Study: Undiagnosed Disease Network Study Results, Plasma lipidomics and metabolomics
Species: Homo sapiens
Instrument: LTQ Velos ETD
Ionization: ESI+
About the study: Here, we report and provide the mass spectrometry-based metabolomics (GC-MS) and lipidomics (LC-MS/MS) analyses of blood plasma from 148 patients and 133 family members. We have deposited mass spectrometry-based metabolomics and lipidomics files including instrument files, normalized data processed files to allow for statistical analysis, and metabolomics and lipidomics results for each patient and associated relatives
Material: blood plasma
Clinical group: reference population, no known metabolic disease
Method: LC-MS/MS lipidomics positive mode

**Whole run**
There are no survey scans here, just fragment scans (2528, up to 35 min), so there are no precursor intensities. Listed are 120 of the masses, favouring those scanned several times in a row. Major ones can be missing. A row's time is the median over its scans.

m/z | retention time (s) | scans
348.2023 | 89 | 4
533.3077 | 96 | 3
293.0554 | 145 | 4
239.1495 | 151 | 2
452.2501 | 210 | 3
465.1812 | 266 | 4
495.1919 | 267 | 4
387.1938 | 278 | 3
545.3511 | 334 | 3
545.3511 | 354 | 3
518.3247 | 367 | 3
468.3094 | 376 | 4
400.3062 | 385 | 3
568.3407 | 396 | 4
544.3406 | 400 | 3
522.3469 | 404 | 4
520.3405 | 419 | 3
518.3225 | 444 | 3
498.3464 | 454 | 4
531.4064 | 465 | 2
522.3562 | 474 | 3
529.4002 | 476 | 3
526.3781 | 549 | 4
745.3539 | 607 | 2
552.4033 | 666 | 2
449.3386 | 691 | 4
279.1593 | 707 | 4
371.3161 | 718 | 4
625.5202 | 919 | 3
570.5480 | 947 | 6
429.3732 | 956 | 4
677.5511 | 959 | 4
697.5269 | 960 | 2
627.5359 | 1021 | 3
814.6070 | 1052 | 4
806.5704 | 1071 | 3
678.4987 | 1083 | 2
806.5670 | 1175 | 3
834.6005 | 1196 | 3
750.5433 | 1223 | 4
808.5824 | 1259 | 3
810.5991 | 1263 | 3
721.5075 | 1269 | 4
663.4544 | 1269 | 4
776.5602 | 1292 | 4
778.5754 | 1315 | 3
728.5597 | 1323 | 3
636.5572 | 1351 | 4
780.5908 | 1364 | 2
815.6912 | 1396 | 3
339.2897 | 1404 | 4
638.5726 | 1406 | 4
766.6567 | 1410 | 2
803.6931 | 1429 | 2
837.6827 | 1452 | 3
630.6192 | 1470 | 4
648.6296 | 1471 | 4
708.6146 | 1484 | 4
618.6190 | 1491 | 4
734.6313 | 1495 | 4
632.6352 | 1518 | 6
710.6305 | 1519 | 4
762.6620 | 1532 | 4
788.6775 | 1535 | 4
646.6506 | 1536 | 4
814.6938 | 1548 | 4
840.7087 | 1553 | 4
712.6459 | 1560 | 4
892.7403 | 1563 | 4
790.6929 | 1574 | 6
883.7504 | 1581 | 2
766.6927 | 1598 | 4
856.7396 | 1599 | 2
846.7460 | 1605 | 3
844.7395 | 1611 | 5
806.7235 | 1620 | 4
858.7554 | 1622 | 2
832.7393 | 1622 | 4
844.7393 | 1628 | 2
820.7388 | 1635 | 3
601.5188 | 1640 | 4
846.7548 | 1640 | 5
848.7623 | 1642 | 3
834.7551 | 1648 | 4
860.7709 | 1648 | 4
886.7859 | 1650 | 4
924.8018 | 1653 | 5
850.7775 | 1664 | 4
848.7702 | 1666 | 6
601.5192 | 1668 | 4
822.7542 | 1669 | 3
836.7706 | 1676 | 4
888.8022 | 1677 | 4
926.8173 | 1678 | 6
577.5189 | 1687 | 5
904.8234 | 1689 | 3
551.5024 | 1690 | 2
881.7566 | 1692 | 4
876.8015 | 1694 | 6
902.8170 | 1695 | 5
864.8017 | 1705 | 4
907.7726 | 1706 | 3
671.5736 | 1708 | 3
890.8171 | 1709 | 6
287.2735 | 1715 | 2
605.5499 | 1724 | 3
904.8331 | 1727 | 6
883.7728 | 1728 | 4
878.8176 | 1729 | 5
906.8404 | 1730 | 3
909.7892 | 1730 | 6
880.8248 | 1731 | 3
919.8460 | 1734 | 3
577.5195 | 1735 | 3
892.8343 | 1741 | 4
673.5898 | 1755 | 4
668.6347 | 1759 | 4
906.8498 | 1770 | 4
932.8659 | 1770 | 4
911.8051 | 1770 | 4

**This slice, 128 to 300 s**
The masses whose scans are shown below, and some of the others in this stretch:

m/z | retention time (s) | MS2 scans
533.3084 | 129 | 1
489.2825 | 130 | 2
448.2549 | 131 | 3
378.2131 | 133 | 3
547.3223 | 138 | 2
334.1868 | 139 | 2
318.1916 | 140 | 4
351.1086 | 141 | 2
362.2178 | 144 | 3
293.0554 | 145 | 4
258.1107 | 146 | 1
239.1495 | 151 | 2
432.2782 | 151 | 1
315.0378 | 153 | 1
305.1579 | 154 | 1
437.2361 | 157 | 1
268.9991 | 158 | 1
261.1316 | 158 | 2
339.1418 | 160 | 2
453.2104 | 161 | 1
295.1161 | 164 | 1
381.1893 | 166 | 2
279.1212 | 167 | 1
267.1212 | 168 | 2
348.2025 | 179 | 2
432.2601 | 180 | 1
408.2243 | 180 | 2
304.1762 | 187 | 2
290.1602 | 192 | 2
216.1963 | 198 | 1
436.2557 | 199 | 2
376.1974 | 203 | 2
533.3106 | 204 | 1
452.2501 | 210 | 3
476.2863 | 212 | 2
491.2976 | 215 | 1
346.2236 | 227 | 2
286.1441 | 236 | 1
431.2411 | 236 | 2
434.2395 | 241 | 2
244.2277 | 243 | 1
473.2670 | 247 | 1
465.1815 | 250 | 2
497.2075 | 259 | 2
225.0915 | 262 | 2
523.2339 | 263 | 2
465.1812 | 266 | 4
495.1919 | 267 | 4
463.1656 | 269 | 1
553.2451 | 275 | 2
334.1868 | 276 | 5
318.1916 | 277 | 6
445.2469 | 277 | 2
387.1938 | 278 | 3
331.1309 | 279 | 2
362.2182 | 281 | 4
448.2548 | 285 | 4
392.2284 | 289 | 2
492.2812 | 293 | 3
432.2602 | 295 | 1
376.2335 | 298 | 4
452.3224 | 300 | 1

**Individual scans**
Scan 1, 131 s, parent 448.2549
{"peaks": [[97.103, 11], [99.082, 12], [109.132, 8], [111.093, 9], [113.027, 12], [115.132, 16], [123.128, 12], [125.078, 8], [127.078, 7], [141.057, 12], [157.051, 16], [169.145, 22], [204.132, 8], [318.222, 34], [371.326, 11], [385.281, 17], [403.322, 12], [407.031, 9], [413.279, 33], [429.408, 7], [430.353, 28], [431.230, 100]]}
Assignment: Precursor loses NH3 to 431.230. Small ions: 169.145 C8H17N4+.

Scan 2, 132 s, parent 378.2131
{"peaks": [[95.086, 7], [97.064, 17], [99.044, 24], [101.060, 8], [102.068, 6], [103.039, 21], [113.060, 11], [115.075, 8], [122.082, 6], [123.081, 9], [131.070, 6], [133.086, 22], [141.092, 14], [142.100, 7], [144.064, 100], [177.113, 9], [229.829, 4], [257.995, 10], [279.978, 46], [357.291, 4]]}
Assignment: Tentative composition C17H32NO8+. The call may need more than this one scan.

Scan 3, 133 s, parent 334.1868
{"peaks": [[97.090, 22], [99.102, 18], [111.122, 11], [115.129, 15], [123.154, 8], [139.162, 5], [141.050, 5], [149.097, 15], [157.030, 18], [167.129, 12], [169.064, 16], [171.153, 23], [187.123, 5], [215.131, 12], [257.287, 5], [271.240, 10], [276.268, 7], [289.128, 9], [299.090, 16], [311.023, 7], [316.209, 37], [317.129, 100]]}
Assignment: Ion formula C15H28NO7+; adduct and structure open. This scan alone may not settle the call. Much of the strong signal is not assigned to this ion.

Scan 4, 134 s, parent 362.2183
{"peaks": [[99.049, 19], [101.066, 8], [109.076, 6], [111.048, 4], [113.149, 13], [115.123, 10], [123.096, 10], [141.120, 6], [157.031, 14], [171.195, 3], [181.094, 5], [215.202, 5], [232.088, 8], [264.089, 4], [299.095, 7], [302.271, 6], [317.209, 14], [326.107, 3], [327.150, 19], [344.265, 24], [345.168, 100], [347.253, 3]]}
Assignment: Ion formula C17H32NO7+; adduct and structure open. This scan alone may not settle the call. Much of the strong signal is not assigned to this ion.

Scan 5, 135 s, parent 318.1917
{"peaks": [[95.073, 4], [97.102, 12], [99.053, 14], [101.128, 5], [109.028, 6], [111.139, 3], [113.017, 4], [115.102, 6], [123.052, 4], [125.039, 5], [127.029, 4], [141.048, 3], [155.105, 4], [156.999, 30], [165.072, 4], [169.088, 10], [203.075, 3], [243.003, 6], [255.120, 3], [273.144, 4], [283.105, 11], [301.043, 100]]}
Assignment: Ion formula C15H28NO6+; adduct and structure open. This scan alone may not settle the call. Much of the strong signal is not assigned to this ion.

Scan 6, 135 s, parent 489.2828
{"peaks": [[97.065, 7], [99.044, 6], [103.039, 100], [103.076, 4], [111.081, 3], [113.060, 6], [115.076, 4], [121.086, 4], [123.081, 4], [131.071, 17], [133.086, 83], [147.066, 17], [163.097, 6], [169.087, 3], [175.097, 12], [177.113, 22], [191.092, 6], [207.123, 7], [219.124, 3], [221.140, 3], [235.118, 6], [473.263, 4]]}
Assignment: Candidate ion formulas, none certain: C21H46O10P+, score 0.13; C26H42NaO7+, score 0.11. Small ions: 163.097 C7H15O4+, 147.066 C6H11O4+, 133.086 C6H13O3+, 131.071 C6H11O3+, 113.060 C6H9O2+, 103.039 C4H7O3+, 99.044 C5H7O2+, 97.065 C6H9O+.

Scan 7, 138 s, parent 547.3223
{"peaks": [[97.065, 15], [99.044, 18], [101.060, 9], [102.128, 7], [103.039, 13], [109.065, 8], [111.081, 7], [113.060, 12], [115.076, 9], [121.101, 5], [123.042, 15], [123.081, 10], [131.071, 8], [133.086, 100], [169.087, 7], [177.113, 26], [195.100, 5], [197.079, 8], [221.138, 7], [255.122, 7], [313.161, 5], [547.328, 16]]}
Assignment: Small ions: 133.086 C6H13O3+, 131.071 C6H11O3+, 123.081 C8H11O+, 121.101 C9H13+, 115.076 C6H11O2+, 113.060 C6H9O2+, 111.081 C7H11O+, 109.065 C7H9O+, 103.039 C4H7O3+, 102.128 C6H16N+, 101.060 C5H9O2+, 99.044 C5H7O2+, 97.065 C6H9O+.

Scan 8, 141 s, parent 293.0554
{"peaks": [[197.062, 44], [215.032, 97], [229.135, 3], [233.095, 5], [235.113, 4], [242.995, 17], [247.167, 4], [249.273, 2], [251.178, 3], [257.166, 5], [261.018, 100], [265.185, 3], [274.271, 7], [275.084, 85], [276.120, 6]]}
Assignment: Reads as inorganic or metal-containing ion. This scan alone may not settle the call.

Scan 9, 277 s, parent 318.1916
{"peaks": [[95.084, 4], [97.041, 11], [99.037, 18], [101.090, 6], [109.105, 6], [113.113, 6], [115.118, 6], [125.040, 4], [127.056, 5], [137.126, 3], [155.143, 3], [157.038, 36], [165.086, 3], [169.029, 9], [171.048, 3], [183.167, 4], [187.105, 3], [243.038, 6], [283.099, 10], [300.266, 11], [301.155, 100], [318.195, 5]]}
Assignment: Ion formula C15H28NO6+; adduct and structure open. This scan alone may not settle the call. Much of the strong signal is not assigned to this ion.

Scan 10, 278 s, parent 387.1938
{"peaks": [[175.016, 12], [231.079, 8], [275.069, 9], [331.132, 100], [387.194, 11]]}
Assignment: Tentative composition C22H23N6O+. Possibly formed in the source.
Peak assignments: m/z 331.132 C18H15N6O+; m/z 387.194 C22H23N6O+ precursor

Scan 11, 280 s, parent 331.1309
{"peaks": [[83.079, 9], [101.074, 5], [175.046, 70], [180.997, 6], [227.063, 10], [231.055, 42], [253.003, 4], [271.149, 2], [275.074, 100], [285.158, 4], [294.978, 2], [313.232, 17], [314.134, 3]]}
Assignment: Tentative composition C18H15N6O+. Possibly formed in the source. Much of the strong signal is not assigned to this ion.

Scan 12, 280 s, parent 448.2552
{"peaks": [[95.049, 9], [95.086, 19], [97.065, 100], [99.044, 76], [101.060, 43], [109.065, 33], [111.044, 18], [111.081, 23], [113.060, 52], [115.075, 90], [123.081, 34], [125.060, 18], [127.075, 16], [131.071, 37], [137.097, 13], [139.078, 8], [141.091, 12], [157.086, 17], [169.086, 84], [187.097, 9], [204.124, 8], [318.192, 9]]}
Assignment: Tentative composition C21H38NO9+.
Peak assignments: m/z 95.049 C6H7O+; m/z 95.086 C7H11+; m/z 97.065 C6H9O+; m/z 99.044 C5H7O2+; m/z 101.060 C5H9O2+; m/z 109.065 C7H9O+; m/z 111.044 C6H7O2+; m/z 111.081 C7H11O+; m/z 113.060 C6H9O2+; m/z 115.075 C6H11O2+; m/z 123.081 C8H11O+; m/z 125.060 C7H9O2+; m/z 127.075 C7H11O2+; m/z 131.071 C6H11O3+; m/z 137.097 C9H13O+; m/z 141.091 C8H13O2+; m/z 157.086 C8H13O3+; m/z 169.086 C9H13O3+; m/z 187.097 C9H15O4+; m/z 204.124 C9H18NO4+; m/z 318.192 C15H28NO6+

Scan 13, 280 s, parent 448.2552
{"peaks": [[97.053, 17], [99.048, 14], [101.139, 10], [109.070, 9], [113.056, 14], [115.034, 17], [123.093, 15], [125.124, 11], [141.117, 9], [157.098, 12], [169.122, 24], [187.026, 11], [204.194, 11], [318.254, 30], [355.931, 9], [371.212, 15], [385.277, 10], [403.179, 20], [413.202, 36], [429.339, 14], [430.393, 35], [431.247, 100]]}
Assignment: Small ions: 123.093 C7H11N2+.

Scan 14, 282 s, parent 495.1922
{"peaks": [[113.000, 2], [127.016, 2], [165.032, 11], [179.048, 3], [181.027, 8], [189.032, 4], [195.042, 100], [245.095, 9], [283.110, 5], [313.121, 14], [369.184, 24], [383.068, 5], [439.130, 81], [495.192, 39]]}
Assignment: Candidate ion formulas, none certain: C21H37O9P2+, score 0.60. If right, neutral C21H36O9P2, [M+H]+. If C21H37O9P2+: fragment formulas: 439.130 C17H29O9P2+, 383.068 C13H21O9P2+, 369.184 C19H30O5P+, 313.121 C15H22O5P+, 283.110 C14H20O4P+, 245.095 C11H18O4P+, 195.042 C6H12O5P+, 181.027 C5H10O5P+, 165.032 C5H10O4P+. Precursor loses C4H8 to 439.130.

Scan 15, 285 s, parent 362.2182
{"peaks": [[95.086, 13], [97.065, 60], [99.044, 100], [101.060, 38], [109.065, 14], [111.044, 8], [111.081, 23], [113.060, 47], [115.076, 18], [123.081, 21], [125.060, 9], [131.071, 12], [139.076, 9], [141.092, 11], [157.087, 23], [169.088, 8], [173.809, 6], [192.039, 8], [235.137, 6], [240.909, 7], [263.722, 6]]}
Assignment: C17H32NO7+; most likely C17H28O7 as [M+NH4]+. No structure assigned.
Peak assignments: m/z 95.086 C7H11+; m/z 97.065 C6H9O+; m/z 99.044 C5H7O2+; m/z 101.060 C5H9O2+; m/z 109.065 C7H9O+; m/z 111.044 C6H7O2+; m/z 111.081 C7H11O+; m/z 113.060 C6H9O2+; m/z 115.076 C6H11O2+; m/z 123.081 C8H11O+; m/z 125.060 C7H9O2+; m/z 131.071 C6H11O3+; m/z 139.076 C8H11O2+; m/z 157.087 C8H13O3+

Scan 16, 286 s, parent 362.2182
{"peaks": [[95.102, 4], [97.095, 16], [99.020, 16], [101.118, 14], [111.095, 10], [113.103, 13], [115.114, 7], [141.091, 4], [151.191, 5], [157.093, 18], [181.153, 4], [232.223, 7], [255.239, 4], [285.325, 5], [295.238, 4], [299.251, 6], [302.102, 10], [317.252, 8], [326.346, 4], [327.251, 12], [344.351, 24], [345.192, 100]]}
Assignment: Ion formula C17H32NO7+; adduct and structure open. This scan alone may not settle the call.

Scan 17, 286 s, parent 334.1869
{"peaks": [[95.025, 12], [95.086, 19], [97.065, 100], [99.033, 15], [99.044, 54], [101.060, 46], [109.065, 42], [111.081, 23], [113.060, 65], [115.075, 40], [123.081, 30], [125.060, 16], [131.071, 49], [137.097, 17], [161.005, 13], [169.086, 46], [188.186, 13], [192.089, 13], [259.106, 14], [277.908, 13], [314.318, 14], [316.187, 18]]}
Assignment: C15H28NO7+; most likely C15H24O7 as [M+NH4]+. No structure assigned.
Peak assignments: m/z 95.086 C7H11+; m/z 97.065 C6H9O+; m/z 99.044 C5H7O2+; m/z 101.060 C5H9O2+; m/z 109.065 C7H9O+; m/z 111.081 C7H11O+; m/z 113.060 C6H9O2+; m/z 115.075 C6H11O2+; m/z 123.081 C8H11O+; m/z 125.060 C7H9O2+; m/z 131.071 C6H11O3+; m/z 137.097 C9H13O+; m/z 169.086 C9H13O3+; m/z 259.106 C11H17NO6+•

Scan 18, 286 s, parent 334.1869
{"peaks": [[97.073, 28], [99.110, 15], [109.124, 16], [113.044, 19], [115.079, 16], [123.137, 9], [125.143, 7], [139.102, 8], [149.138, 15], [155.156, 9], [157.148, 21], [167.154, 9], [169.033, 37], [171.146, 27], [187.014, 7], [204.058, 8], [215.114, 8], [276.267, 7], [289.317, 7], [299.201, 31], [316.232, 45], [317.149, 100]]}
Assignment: Ion formula C15H28NO7+; adduct and structure open. This scan alone may not settle the call.

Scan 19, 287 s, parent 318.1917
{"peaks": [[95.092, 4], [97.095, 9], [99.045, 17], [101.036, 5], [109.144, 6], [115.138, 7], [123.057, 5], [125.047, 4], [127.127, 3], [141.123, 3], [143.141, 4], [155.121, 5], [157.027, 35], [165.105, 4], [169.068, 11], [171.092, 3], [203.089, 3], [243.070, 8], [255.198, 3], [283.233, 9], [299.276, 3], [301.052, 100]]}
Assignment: Ion formula C15H28NO6+; adduct and structure open. This scan alone may not settle the call. Much of the strong signal is not assigned to this ion.

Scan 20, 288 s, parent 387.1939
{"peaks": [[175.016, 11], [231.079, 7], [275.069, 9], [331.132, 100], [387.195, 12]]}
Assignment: Candidate ion formulas, none certain: C19H32O6P+, score 0.56. If C19H32O6P+: fragment formulas: 331.132 C15H24O6P+, 275.069 C11H16O6P+, 231.079 C10H16O4P+, 175.016 C6H8O4P+. Precursor loses C4H8 to 331.132.

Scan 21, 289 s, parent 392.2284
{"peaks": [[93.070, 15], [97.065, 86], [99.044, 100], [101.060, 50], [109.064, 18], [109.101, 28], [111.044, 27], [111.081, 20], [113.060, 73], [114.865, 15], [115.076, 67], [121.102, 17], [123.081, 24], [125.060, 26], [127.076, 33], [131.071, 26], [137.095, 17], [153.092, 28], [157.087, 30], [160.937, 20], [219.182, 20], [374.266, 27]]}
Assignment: Tentative composition C18H34NO8+.
Peak assignments: m/z 93.070 C7H9+; m/z 97.065 C6H9O+; m/z 99.044 C5H7O2+; m/z 101.060 C5H9O2+; m/z 109.064 C7H9O+; m/z 109.101 C8H13+; m/z 111.044 C6H7O2+; m/z 111.081 C7H11O+; m/z 113.060 C6H9O2+; m/z 115.076 C6H11O2+; m/z 121.102 C9H13+; m/z 123.081 C8H11O+; m/z 125.060 C7H9O2+; m/z 127.076 C7H11O2+; m/z 131.071 C6H11O3+; m/z 153.092 C9H13O2+; m/z 157.087 C8H13O3+

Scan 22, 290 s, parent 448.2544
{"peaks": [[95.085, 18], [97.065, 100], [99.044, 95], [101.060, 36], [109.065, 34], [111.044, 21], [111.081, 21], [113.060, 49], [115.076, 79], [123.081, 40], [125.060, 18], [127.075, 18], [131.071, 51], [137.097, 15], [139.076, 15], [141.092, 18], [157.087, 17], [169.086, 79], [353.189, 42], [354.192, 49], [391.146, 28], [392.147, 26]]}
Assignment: Tentative composition C21H38NO9+.
Peak assignments: m/z 95.085 C7H11+; m/z 97.065 C6H9O+; m/z 99.044 C5H7O2+; m/z 101.060 C5H9O2+; m/z 109.065 C7H9O+; m/z 111.044 C6H7O2+; m/z 111.081 C7H11O+; m/z 113.060 C6H9O2+; m/z 115.076 C6H11O2+; m/z 123.081 C8H11O+; m/z 125.060 C7H9O2+; m/z 127.075 C7H11O2+; m/z 131.071 C6H11O3+; m/z 137.097 C9H13O+; m/z 139.076 C8H11O2+; m/z 141.092 C8H13O2+; m/z 157.087 C8H13O3+; m/z 169.086 C9H13O3+; m/z 354.192 C18H28NO6+

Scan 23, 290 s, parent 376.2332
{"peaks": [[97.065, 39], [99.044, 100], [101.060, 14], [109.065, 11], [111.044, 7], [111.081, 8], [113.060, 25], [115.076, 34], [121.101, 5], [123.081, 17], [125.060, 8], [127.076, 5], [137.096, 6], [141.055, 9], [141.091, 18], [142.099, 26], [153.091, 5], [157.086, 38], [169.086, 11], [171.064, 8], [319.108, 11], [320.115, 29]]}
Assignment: C18H34NO7+; most likely C18H30O7 as [M+NH4]+. No structure assigned.
Peak assignments: m/z 97.065 C6H9O+; m/z 99.044 C5H7O2+; m/z 101.060 C5H9O2+; m/z 109.065 C7H9O+; m/z 111.044 C6H7O2+; m/z 111.081 C7H11O+; m/z 113.060 C6H9O2+; m/z 115.076 C6H11O2+; m/z 121.101 C9H13+; m/z 123.081 C8H11O+; m/z 125.060 C7H9O2+; m/z 127.076 C7H11O2+; m/z 137.096 C9H13O+; m/z 141.055 C7H9O3+; m/z 141.091 C8H13O2+; m/z 153.091 C9H13O2+; m/z 157.086 C8H13O3+; m/z 169.086 C9H13O3+

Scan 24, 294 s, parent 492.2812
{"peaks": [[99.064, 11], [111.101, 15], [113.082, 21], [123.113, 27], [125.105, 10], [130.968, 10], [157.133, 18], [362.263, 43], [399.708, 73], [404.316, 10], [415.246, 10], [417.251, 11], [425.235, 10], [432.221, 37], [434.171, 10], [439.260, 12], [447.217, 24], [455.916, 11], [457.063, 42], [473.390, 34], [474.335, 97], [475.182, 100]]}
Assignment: Ion formula C23H42NO10+; adduct and structure open. This scan alone may not settle the call.

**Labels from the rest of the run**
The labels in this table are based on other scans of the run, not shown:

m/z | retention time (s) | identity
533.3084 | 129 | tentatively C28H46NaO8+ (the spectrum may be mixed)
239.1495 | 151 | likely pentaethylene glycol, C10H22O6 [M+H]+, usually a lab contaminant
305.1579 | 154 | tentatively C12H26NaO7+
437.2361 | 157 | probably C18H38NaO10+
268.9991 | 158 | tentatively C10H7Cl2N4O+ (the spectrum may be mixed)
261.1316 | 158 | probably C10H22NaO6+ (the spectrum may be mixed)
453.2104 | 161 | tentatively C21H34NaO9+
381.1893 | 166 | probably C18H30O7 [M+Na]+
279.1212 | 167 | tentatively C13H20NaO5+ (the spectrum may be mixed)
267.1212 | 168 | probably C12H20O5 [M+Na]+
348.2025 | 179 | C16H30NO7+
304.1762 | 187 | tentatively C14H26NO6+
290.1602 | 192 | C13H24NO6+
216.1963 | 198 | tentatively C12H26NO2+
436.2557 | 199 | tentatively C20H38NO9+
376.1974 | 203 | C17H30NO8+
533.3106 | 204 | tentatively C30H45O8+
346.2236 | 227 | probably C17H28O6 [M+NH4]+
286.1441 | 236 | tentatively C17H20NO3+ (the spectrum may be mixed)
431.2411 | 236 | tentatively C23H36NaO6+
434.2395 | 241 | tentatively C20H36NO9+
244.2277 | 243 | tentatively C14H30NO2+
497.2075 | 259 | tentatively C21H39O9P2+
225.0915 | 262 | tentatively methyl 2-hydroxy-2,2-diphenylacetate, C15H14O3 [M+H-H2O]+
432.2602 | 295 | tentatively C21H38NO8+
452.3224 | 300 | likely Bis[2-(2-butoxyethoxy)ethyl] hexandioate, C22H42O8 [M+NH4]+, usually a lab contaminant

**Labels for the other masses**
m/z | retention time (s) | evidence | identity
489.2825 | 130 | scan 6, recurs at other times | unknown (perhaps background, or a peak's tail)
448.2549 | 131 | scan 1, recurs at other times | unknown (perhaps background, or a peak's tail)
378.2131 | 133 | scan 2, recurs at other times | tentatively C17H32NO8+ (perhaps background, or a peak's tail)
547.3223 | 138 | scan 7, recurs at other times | unknown (perhaps background, or a peak's tail)
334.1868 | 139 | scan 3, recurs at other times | probably C15H28NO7+ (the spectrum may be mixed) (perhaps background, or a peak's tail)
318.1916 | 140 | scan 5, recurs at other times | probably C15H28NO6+ (the spectrum may be mixed) (perhaps background, or a peak's tail)
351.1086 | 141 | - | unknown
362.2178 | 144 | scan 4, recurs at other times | probably C17H32NO7+ (the spectrum may be mixed) (perhaps background, or a peak's tail)
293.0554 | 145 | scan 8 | probably an inorganic or metal-containing ion
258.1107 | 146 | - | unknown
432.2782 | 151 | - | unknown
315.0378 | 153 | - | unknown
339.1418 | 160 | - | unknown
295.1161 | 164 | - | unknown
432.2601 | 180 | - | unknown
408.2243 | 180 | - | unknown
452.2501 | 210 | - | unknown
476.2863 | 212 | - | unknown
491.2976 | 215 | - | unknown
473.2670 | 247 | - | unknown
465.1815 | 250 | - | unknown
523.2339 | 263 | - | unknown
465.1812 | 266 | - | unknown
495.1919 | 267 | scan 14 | unknown
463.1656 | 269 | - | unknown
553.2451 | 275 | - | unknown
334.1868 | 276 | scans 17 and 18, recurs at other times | probably C15H24O7 [M+NH4]+ (perhaps background, or a peak's tail)
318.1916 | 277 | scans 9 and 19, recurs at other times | probably C15H28NO6+ (the spectrum may be mixed) (perhaps background, or a peak's tail)
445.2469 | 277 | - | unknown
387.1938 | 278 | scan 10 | tentatively C22H23N6O+
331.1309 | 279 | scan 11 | tentatively C18H15N6O+ (the spectrum may be mixed)
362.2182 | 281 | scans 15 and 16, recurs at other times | probably C17H28O7 [M+NH4]+ (perhaps background, or a peak's tail)
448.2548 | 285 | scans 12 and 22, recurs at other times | tentatively C21H38NO9+ (perhaps background, or a peak's tail)
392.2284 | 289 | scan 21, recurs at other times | tentatively C18H34NO8+ (perhaps background, or a peak's tail)
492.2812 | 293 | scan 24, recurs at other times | probably C23H42NO10+ (perhaps background, or a peak's tail)
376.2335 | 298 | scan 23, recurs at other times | probably C18H30O7 [M+NH4]+ (perhaps background, or a peak's tail)